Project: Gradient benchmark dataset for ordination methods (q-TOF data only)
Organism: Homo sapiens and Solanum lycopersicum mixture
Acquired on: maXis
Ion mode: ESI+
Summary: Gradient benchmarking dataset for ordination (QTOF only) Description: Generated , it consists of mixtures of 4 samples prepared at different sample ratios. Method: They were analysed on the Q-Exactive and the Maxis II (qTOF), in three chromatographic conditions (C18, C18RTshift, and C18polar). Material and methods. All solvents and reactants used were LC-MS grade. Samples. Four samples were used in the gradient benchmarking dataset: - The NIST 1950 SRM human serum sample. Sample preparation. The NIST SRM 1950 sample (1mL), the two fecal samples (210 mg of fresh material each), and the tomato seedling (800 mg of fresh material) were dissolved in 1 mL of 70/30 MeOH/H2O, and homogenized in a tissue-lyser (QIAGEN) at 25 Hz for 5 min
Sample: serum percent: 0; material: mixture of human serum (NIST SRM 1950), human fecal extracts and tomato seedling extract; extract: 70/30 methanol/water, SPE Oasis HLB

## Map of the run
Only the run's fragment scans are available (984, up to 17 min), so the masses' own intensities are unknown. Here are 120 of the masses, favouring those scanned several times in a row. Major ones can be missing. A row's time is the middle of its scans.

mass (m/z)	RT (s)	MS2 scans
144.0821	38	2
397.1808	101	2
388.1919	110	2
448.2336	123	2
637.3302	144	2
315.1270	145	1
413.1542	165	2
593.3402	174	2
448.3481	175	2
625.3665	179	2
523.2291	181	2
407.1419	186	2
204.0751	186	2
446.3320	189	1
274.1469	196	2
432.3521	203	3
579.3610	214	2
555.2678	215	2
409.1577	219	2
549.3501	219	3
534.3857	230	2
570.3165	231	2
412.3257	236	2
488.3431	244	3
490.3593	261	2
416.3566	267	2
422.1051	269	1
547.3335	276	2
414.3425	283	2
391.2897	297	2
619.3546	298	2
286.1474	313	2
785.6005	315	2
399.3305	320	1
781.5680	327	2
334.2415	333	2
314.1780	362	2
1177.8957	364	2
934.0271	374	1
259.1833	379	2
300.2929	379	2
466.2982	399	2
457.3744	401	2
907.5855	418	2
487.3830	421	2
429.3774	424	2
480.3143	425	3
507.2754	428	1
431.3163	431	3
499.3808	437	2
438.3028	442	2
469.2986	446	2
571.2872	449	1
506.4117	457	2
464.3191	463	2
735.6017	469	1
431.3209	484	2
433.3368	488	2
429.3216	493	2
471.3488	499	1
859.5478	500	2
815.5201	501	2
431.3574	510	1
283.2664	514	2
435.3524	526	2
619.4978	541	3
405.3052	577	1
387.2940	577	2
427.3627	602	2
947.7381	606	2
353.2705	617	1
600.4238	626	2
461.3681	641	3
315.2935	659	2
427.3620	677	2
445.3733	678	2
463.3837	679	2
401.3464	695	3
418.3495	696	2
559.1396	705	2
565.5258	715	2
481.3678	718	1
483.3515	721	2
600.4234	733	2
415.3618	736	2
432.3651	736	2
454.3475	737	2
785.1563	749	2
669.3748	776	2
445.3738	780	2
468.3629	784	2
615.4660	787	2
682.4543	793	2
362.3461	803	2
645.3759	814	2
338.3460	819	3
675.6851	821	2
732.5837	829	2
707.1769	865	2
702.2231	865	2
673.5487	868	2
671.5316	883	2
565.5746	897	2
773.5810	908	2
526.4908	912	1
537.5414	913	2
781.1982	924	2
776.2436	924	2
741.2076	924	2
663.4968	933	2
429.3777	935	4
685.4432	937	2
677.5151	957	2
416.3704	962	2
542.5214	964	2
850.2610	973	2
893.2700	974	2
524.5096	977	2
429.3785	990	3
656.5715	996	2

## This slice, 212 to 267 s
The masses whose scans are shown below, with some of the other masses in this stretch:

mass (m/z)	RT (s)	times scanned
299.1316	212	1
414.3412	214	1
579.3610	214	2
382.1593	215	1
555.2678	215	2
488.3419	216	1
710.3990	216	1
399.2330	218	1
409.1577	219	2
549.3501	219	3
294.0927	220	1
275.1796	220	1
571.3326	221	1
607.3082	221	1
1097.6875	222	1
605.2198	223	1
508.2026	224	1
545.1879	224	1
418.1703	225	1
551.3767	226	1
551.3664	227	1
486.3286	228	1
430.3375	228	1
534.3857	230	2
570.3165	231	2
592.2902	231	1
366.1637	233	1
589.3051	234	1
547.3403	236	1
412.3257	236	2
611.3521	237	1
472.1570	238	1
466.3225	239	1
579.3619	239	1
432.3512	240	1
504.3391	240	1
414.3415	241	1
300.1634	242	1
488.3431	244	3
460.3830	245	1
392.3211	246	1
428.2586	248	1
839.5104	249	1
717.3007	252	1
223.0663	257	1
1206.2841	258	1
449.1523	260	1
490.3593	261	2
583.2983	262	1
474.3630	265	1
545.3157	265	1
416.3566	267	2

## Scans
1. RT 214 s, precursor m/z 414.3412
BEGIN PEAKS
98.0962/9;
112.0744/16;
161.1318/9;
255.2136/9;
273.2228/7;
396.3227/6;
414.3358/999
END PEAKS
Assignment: Ion formula probably C27H44NO2+. This scan alone may not settle the call.
Peak assignments: 98.0962: C6H12N+; 112.0744: C6H10NO+; 161.1318: C12H17+; 255.2136: C19H27+ loss of C8H17NO2; 273.2228: C19H29O+ loss of C8H15NO; 396.3227: C27H42NO+ loss of H2O; 414.3358: precursor
Structure candidates for C27H43NO2 [M+H]+, most likely first: Rubijervine, CC1CCC2C(C)C3C(CC4C5CC=C6CC(O)CCC6(C)C5CC(O)C43C)N2C1 (16%); Solasodine, CC1CCC2(NC1)OC1CC3C4CC=C5CC(O)CCC5(C)C4CCC3(C)C1C2C (5%); CC(CC1CCN(C)C1=O)C1CCC2C3CC=C4CC(O)CCC4(C)C3CCC12C (5%); other (74%)

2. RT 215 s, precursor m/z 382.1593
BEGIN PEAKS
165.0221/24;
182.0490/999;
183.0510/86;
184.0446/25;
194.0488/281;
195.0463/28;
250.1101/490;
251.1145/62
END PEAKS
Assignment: [M+H]+ of C16H23N5O4S, probably CSc1nc(NCC=C(C)C)c2ncn(C3OC(CO)C(O)C3O)c2n1.
Structure candidates for C16H23N5O4S [M+H]+, most likely first: CSc1nc(NCC=C(C)C)c2ncn(C3OC(CO)C(O)C3O)c2n1 (74%); other (26%)

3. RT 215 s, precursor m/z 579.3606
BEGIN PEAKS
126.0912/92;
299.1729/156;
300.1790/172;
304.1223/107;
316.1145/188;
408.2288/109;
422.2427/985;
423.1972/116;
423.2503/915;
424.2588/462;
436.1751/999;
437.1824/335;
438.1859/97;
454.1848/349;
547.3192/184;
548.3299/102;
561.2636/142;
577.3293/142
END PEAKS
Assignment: Ion formula probably C33H47N4O5+.
Peak assignments: 126.0912: C7H12NO+; 300.1790: C15H26NO5+; 408.2288: C24H30N3O3+ loss of C9H17NO2; 423.2503: C27H35O4+ loss of C6H12N4O; 437.1824: C23H25N4O5+ loss of C10H22

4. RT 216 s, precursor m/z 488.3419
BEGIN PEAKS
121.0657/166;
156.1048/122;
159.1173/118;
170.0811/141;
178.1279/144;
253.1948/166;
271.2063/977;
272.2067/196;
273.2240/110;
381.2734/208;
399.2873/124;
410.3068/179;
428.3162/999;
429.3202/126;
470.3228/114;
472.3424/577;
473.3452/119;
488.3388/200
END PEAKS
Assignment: Ion formula probably C29H46NO5+.
Peak assignments: 121.0657: C8H9O+; 159.1173: C12H15+; 170.0811: C8H12NO3+; 253.1948: C19H25+; 271.2063: C19H27O+; 273.2240: C19H29O+; 399.2873: C26H39O3+ loss of C3H7NO2; 410.3068: C27H40NO2+ loss of C2H6O3; 428.3162: C27H42NO3+ loss of C2H4O2; 470.3228: C29H44NO4+ loss of H2O; 488.3388: precursor

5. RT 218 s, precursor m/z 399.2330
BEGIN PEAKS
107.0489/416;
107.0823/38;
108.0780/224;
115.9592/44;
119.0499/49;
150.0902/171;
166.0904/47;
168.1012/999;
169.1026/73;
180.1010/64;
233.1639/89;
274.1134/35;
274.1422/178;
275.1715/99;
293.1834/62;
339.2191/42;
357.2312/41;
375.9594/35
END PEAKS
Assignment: Ion C23H31N2O4+, likely [M+H]+ of C23H30N2O4; structure open.
Peak assignments: 107.0489: C7H7O+; 119.0499: C8H7O+; 150.0902: C9H12NO+; 168.1012: C9H14NO2+; 180.1010: C10H14NO2+; 233.1639: C14H21N2O+ loss of C9H10O3; 274.1422: C16H20NO3+ loss of C7H11NO; 293.1834: C16H25N2O3+ loss of C7H6O

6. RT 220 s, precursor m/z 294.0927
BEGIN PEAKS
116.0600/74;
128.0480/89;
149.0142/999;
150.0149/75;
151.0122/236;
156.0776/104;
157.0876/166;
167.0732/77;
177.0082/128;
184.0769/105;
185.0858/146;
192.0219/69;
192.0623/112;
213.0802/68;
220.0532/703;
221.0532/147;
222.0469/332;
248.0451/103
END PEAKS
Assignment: Ion formula probably C15H17ClNO3+.
Peak assignments: 128.0480: C9H6N+ loss of C6H11ClO3; 149.0142: C9H6Cl+ loss of C6H11NO3; 157.0876: C8H13O3+ loss of C7H4ClN; 177.0082: C10H6ClO+ loss of C5H11NO2; 184.0769: C12H10NO+ loss of C3H7ClO2; 192.0219: C10H7ClNO+ loss of C5H10O2; 220.0532: C12H11ClNO+ loss of C3H6O2; 248.0451: C13H11ClNO2+ loss of C2H6O

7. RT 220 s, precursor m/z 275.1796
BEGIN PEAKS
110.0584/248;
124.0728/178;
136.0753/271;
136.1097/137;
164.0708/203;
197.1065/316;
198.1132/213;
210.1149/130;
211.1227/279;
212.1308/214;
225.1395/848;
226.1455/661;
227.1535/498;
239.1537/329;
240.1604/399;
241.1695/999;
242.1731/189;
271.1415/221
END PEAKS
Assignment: Reads as calcium adduct ion (CaC13H28N2Na+).

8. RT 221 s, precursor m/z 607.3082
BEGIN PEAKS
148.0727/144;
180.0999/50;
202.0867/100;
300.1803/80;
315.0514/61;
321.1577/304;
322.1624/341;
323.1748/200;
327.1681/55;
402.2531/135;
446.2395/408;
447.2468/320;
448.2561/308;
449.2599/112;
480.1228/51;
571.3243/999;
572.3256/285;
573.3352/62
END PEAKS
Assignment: Ion formula probably C33H43N4O7+. This scan alone may not settle the call.
Peak assignments: 148.0727: C4H10N3O3+; 202.0867: C12H12NO2+; 300.1803: C15H26NO5+; 448.2561: C27H34N3O3+ loss of C6H9NO4

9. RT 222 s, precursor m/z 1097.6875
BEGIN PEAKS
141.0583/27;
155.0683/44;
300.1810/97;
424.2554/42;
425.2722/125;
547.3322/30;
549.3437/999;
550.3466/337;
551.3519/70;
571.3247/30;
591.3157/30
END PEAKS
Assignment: Ion formula probably C64H89N8O8+. This ion alone may not settle the call. Much of the strong signal is not assigned to this ion.

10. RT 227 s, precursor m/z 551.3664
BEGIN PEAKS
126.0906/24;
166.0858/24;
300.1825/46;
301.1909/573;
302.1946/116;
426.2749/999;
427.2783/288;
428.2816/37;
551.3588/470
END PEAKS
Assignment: Ion formula probably C32H47N4O4+.
Peak assignments: 301.1909: C18H25N2O2+; 551.3588: precursor

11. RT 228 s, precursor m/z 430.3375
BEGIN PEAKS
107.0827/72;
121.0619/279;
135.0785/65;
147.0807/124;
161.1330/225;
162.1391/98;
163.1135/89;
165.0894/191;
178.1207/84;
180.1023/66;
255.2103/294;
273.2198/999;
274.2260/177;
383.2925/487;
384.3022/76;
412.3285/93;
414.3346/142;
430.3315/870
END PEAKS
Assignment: Ion formula probably C27H44NO3+.
Peak assignments: 135.0785: C9H11O+; 147.0807: C10H11O+; 161.1330: C12H17+; 163.1135: C11H15O+; 165.0894: C10H13O2+; 178.1207: C11H16NO+; 180.1023: C10H14NO2+; 255.2103: C19H27+ loss of C8H17NO3; 273.2198: C19H29O+ loss of C8H15NO2; 383.2925: C26H39O2+ loss of CH5NO; 430.3315: precursor

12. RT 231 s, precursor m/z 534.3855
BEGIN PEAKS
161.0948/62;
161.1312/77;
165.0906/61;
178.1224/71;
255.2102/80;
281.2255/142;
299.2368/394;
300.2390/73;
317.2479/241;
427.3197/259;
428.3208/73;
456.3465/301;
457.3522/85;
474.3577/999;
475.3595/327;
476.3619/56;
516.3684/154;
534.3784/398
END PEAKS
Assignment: Ion C31H52NO6+, likely [M+H]+ of C31H51NO6; structure open.
Peak assignments: 161.0948: C11H13O+; 161.1312: C12H17+; 165.0906: C10H13O2+; 178.1224: C11H16NO+; 255.2102: C19H27+; 281.2255: C21H29+; 299.2368: C21H31O+; 317.2479: C21H33O2+; 427.3197: C28H43O3+ loss of C3H9NO3; 456.3465: C29H46NO3+ loss of C2H6O3; 474.3577: C29H48NO4+ loss of C2H4O2; 516.3684: C31H50NO5+ loss of H2O; 534.3784: precursor

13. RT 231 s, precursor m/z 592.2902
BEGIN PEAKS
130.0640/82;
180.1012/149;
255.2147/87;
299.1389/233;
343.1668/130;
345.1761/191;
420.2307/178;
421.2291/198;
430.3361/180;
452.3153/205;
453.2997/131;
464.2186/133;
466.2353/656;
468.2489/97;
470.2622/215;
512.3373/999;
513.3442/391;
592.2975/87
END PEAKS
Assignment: Ion C29H47NNaO8S+, likely [M+Na]+ of C29H47NO8S; structure open. This ion alone may not settle the call.
Peak assignments: 255.2147: C16H31S+; 430.3361: C27H44NO3+ loss of C2H3NaO5S; 512.3373: C29H47NNaO5+ loss of SO3; 592.2975: precursor

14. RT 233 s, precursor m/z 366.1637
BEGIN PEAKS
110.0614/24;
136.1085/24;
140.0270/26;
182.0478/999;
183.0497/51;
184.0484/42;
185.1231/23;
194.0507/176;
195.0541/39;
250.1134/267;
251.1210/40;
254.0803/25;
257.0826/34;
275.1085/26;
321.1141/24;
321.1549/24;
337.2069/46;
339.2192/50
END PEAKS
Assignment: Ion formula probably C16H24N5O3S+. This scan alone may not settle the call.
Peak assignments: 250.1134: C11H16N5S+ loss of C5H8O3

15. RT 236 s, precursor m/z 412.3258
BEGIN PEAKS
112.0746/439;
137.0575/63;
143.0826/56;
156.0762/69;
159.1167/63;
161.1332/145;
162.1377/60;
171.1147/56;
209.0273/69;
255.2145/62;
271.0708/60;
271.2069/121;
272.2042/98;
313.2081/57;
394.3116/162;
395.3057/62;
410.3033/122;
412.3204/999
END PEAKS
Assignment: Ion formula probably C27H42NO2+. This scan alone may not settle the call.
Peak assignments: 112.0746: C6H10NO+; 159.1167: C12H15+; 161.1332: C12H17+; 171.1147: C13H15+; 271.2069: C19H27O+ loss of C8H15NO; 394.3116: C27H40NO+ loss of H2O; 412.3204: precursor

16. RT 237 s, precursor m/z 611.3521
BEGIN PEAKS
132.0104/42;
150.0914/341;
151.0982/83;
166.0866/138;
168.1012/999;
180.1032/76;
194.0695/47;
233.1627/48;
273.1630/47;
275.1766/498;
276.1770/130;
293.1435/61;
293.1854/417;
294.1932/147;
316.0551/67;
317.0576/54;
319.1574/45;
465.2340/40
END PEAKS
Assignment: Ion C33H47N4O7+, likely [M+H]+ of C33H46N4O7; structure open.
Peak assignments: 150.0914: C9H12NO+; 166.0866: C9H12NO2+; 168.1012: C9H14NO2+; 180.1032: C10H14NO2+; 194.0695: C12H8N3+; 273.1630: C21H21+; 293.1435: C10H21N4O6+; 293.1854: C16H25N2O3+; 316.0551: C14H10N3O6+

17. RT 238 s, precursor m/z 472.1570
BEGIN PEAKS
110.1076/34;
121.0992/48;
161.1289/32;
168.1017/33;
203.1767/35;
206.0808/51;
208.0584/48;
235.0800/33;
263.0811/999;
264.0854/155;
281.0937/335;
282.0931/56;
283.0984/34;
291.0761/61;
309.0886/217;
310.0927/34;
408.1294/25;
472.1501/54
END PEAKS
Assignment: Ion C26H22N3O6+, likely [M+H]+ of C26H21N3O6; structure open.
Peak assignments: 121.0992: C9H13+; 206.0808: C11H12NO3+; 263.0811: C16H11N2O2+; 282.0931: C20H12NO+ loss of C6H10N2O5; 291.0761: C17H11N2O3+ loss of C9H11NO3; 472.1501: precursor
Structure candidates for C26H21N3O6 [M+H]+, most likely first: O=C(NC(Cc1ccc(O)cc1)C(=O)O)c1cc2c([nH]c3ccccc32)c(-c2ccc(CO)o2)n1 (in silico) (21%); other (79%)

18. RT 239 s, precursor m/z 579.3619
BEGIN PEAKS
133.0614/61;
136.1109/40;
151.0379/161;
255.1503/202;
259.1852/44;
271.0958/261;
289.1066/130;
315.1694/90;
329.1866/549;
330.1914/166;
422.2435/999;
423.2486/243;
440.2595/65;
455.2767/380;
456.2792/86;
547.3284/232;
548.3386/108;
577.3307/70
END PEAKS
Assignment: Ion formula probably C33H47N4O5+.
Peak assignments: 133.0614: C4H9N2O3+; 151.0379: C8H7O3+; 255.1503: C16H19N2O+; 440.2595: C30H34NO2+; 455.2767: C28H39O5+ loss of C5H8N4; 547.3284: C32H43N4O4+ loss of CH4O

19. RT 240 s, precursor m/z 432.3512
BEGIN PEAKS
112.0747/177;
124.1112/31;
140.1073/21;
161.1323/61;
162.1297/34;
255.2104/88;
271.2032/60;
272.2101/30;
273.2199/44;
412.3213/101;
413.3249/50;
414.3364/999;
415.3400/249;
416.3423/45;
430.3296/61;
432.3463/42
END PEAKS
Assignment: Ion C27H46NO3+, likely [M+H]+ of C27H45NO3; structure open. Likely class: Steroids and steroid derivatives.
Peak assignments: 112.0747: C6H10NO+; 161.1323: C12H17+; 255.2104: C19H27+ loss of C8H19NO3; 271.2032: C19H27O+ loss of C8H19NO2; 273.2199: C19H29O+ loss of C8H17NO2; 414.3364: C27H44NO2+ loss of H2O; 432.3463: precursor
Structure candidates for C27H45NO3 [M+H]+, most likely first: CC1CNC2C(C)C3C(CC4C5CCC6CC(O)CCC6(C)C5CCC43C)OC2(O)C1 (11%); CC1CNC2(CC1O)OC1CC3C4CCC5CC(O)CCC5(C)C4CCC3(C)C1C2C (6%); Peimine, CC1CCC2N(C1)CC1C3CC4C(CC(O)C5CC(O)CCC54C)C3CCC1C2(C)O (4%); other (79%)

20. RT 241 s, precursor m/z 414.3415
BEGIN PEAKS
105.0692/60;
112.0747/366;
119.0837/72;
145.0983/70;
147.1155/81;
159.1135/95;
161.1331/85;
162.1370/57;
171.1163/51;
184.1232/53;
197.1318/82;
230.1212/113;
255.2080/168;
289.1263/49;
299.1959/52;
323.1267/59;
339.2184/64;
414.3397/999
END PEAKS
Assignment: Ion formula probably C27H44NO2+. This scan alone may not settle the call.
Peak assignments: 105.0692: C8H9+; 112.0747: C6H10NO+; 119.0837: C9H11+; 147.1155: C11H15+; 161.1331: C12H17+; 171.1163: C13H15+; 197.1318: C15H17+; 255.2080: C19H27+ loss of C8H17NO2; 414.3397: precursor

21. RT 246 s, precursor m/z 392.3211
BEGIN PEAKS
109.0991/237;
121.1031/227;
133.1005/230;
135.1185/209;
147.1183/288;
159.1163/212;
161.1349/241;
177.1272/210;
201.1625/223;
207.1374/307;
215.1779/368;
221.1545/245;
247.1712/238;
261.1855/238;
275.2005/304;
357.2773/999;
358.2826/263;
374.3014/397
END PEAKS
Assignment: Ion C24H42NO3+, likely [M+H]+ of C24H41NO3; structure open. Likely class: Steroids and steroid derivatives.
Peak assignments: 133.1005: C10H13+; 135.1185: C10H15+; 147.1183: C11H15+; 159.1163: C12H15+; 177.1272: C12H17O+; 201.1625: C15H21+ loss of C9H21NO3; 207.1374: C13H19O2+ loss of C11H23NO; 215.1779: C16H23+ loss of C8H19NO3; 221.1545: C14H21O2+ loss of C10H21NO; 247.1712: C16H23O2+ loss of C8H19NO; 261.1855: C17H25O2+ loss of C7H17NO; 275.2005: C18H27O2+ loss of C6H15NO; 357.2773: C24H37O2+ loss of H2O + NH3; 374.3014: C24H40NO2+ loss of H2O
Structure candidates for C24H41NO3 [M+H]+, most likely first: CC(CCC(=O)O)C1CCC2C3C(O)CC4CC(N)CCC4(C)C3CCC12C (11%); CC(CCC(=O)O)C1CCC2C3CCC4CC(N)CCC4(C)C3CC(O)C12C (8%); other (81%)

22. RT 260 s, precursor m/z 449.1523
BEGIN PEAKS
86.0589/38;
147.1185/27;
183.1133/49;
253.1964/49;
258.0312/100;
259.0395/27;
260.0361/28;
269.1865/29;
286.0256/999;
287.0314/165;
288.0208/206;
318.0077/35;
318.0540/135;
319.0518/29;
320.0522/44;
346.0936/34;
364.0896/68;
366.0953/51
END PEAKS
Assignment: Ion C22H26ClN2O6+, likely [M+H]+ of C22H25ClN2O6; structure open.
Peak assignments: 183.1133: C9H15N2O2+; 253.1964: C19H25+ loss of C3HClN2O6; 258.0312: C14H9ClNO2+ loss of C8H17NO4; 286.0256: C15H9ClNO3+ loss of C7H17NO3; 318.0540: C16H13ClNO4+ loss of C6H13NO2
Structure candidates for C22H25ClN2O6 [M+H]+, most likely first: CCOC(=O)c1c(COCCNC(C)=O)nc(C)c(C(=O)OC)c1-c1ccccc1Cl (in silico) (22%); other (78%)

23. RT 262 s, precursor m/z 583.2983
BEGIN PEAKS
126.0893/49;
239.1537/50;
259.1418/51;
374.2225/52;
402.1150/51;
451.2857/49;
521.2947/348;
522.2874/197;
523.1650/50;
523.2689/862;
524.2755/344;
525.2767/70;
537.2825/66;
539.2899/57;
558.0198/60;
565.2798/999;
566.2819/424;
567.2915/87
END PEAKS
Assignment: Ion formula probably C34H39N4O5+. This scan alone may not settle the call.
Peak assignments: 239.1537: C16H19N2+; 374.2225: C24H28N3O+; 521.2947: C33H37N4O2+ loss of CH2O3; 523.2689: C32H35N4O3+ loss of C2H4O2; 537.2825: C33H37N4O3+ loss of CH2O2; 565.2798: C34H37N4O4+ loss of H2O

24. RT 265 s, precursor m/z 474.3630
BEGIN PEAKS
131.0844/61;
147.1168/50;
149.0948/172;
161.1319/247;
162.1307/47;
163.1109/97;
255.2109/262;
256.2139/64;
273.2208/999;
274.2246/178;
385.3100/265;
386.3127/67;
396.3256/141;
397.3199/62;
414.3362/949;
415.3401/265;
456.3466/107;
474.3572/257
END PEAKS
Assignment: Ion formula probably C29H48NO4+. This scan alone may not settle the call.
Peak assignments: 131.0844: C10H11+; 147.1168: C11H15+; 149.0948: C10H13O+; 161.1319: C12H17+; 163.1109: C11H15O+; 255.2109: C19H27+; 273.2208: C19H29O+; 385.3100: C26H41O2+ loss of C3H7NO2; 396.3256: C27H42NO+ loss of C2H6O3; 414.3362: C27H44NO2+ loss of C2H4O2; 456.3466: C29H46NO3+ loss of H2O; 474.3572: precursor

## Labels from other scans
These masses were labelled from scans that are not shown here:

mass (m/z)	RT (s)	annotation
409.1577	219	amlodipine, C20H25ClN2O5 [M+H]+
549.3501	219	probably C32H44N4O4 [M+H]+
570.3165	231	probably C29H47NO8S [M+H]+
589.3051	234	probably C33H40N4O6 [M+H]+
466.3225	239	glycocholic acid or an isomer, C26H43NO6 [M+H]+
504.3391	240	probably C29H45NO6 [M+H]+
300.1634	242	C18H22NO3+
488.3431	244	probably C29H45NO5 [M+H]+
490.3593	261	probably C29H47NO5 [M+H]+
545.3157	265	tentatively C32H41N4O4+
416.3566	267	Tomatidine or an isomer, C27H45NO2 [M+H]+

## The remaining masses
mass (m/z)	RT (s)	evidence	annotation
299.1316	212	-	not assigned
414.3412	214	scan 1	tentatively C27H44NO2+
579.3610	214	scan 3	tentatively C33H47N4O5+
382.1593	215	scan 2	likely CSc1nc(NCC=C(C)C)c2ncn(C3OC(CO)C(O)C3O)c2n1, C16H23N5O4S [M+H]+
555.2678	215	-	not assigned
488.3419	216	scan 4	tentatively C29H46NO5+
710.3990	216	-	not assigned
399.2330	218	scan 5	probably C23H30N2O4 [M+H]+
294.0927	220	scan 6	tentatively C15H17ClNO3+
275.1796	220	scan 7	probably a calcium adduct ion
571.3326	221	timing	probably [M+Na]+ of the molecule that gives 549.3501 (C32H44N4O4)
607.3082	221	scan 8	tentatively C33H43N4O7+
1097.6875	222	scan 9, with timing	probably [2M+H]+ of the molecule that gives 549.3501 (C32H44N4O4)
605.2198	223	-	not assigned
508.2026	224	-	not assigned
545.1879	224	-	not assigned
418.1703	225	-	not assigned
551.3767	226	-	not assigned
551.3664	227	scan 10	tentatively C32H47N4O4+
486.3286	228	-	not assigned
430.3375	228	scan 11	tentatively C27H44NO3+
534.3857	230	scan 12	probably C31H51NO6 [M+H]+
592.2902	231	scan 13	probably C29H47NO8S [M+Na]+
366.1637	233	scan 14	tentatively C16H24N5O3S+
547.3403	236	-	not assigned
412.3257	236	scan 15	tentatively C27H42NO2+
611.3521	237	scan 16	probably C33H46N4O7 [M+H]+
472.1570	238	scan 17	probably C26H21N3O6 [M+H]+
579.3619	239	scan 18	tentatively C33H47N4O5+
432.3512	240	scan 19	probably C27H45NO3 [M+H]+
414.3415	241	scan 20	tentatively C27H44NO2+
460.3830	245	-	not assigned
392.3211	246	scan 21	probably C24H41NO3 [M+H]+
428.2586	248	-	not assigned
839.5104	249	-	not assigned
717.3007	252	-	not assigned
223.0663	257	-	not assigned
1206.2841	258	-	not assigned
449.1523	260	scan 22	probably C22H25ClN2O6 [M+H]+
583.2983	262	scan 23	tentatively C34H39N4O5+
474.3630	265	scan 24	tentatively C29H48NO4+

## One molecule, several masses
- At 219 s, 3 masses probably come from one molecule, C32H44N4O4: 549.3501 [M+H]+, 571.3326 [M+Na]+ and 1097.6875 [2M+H]+.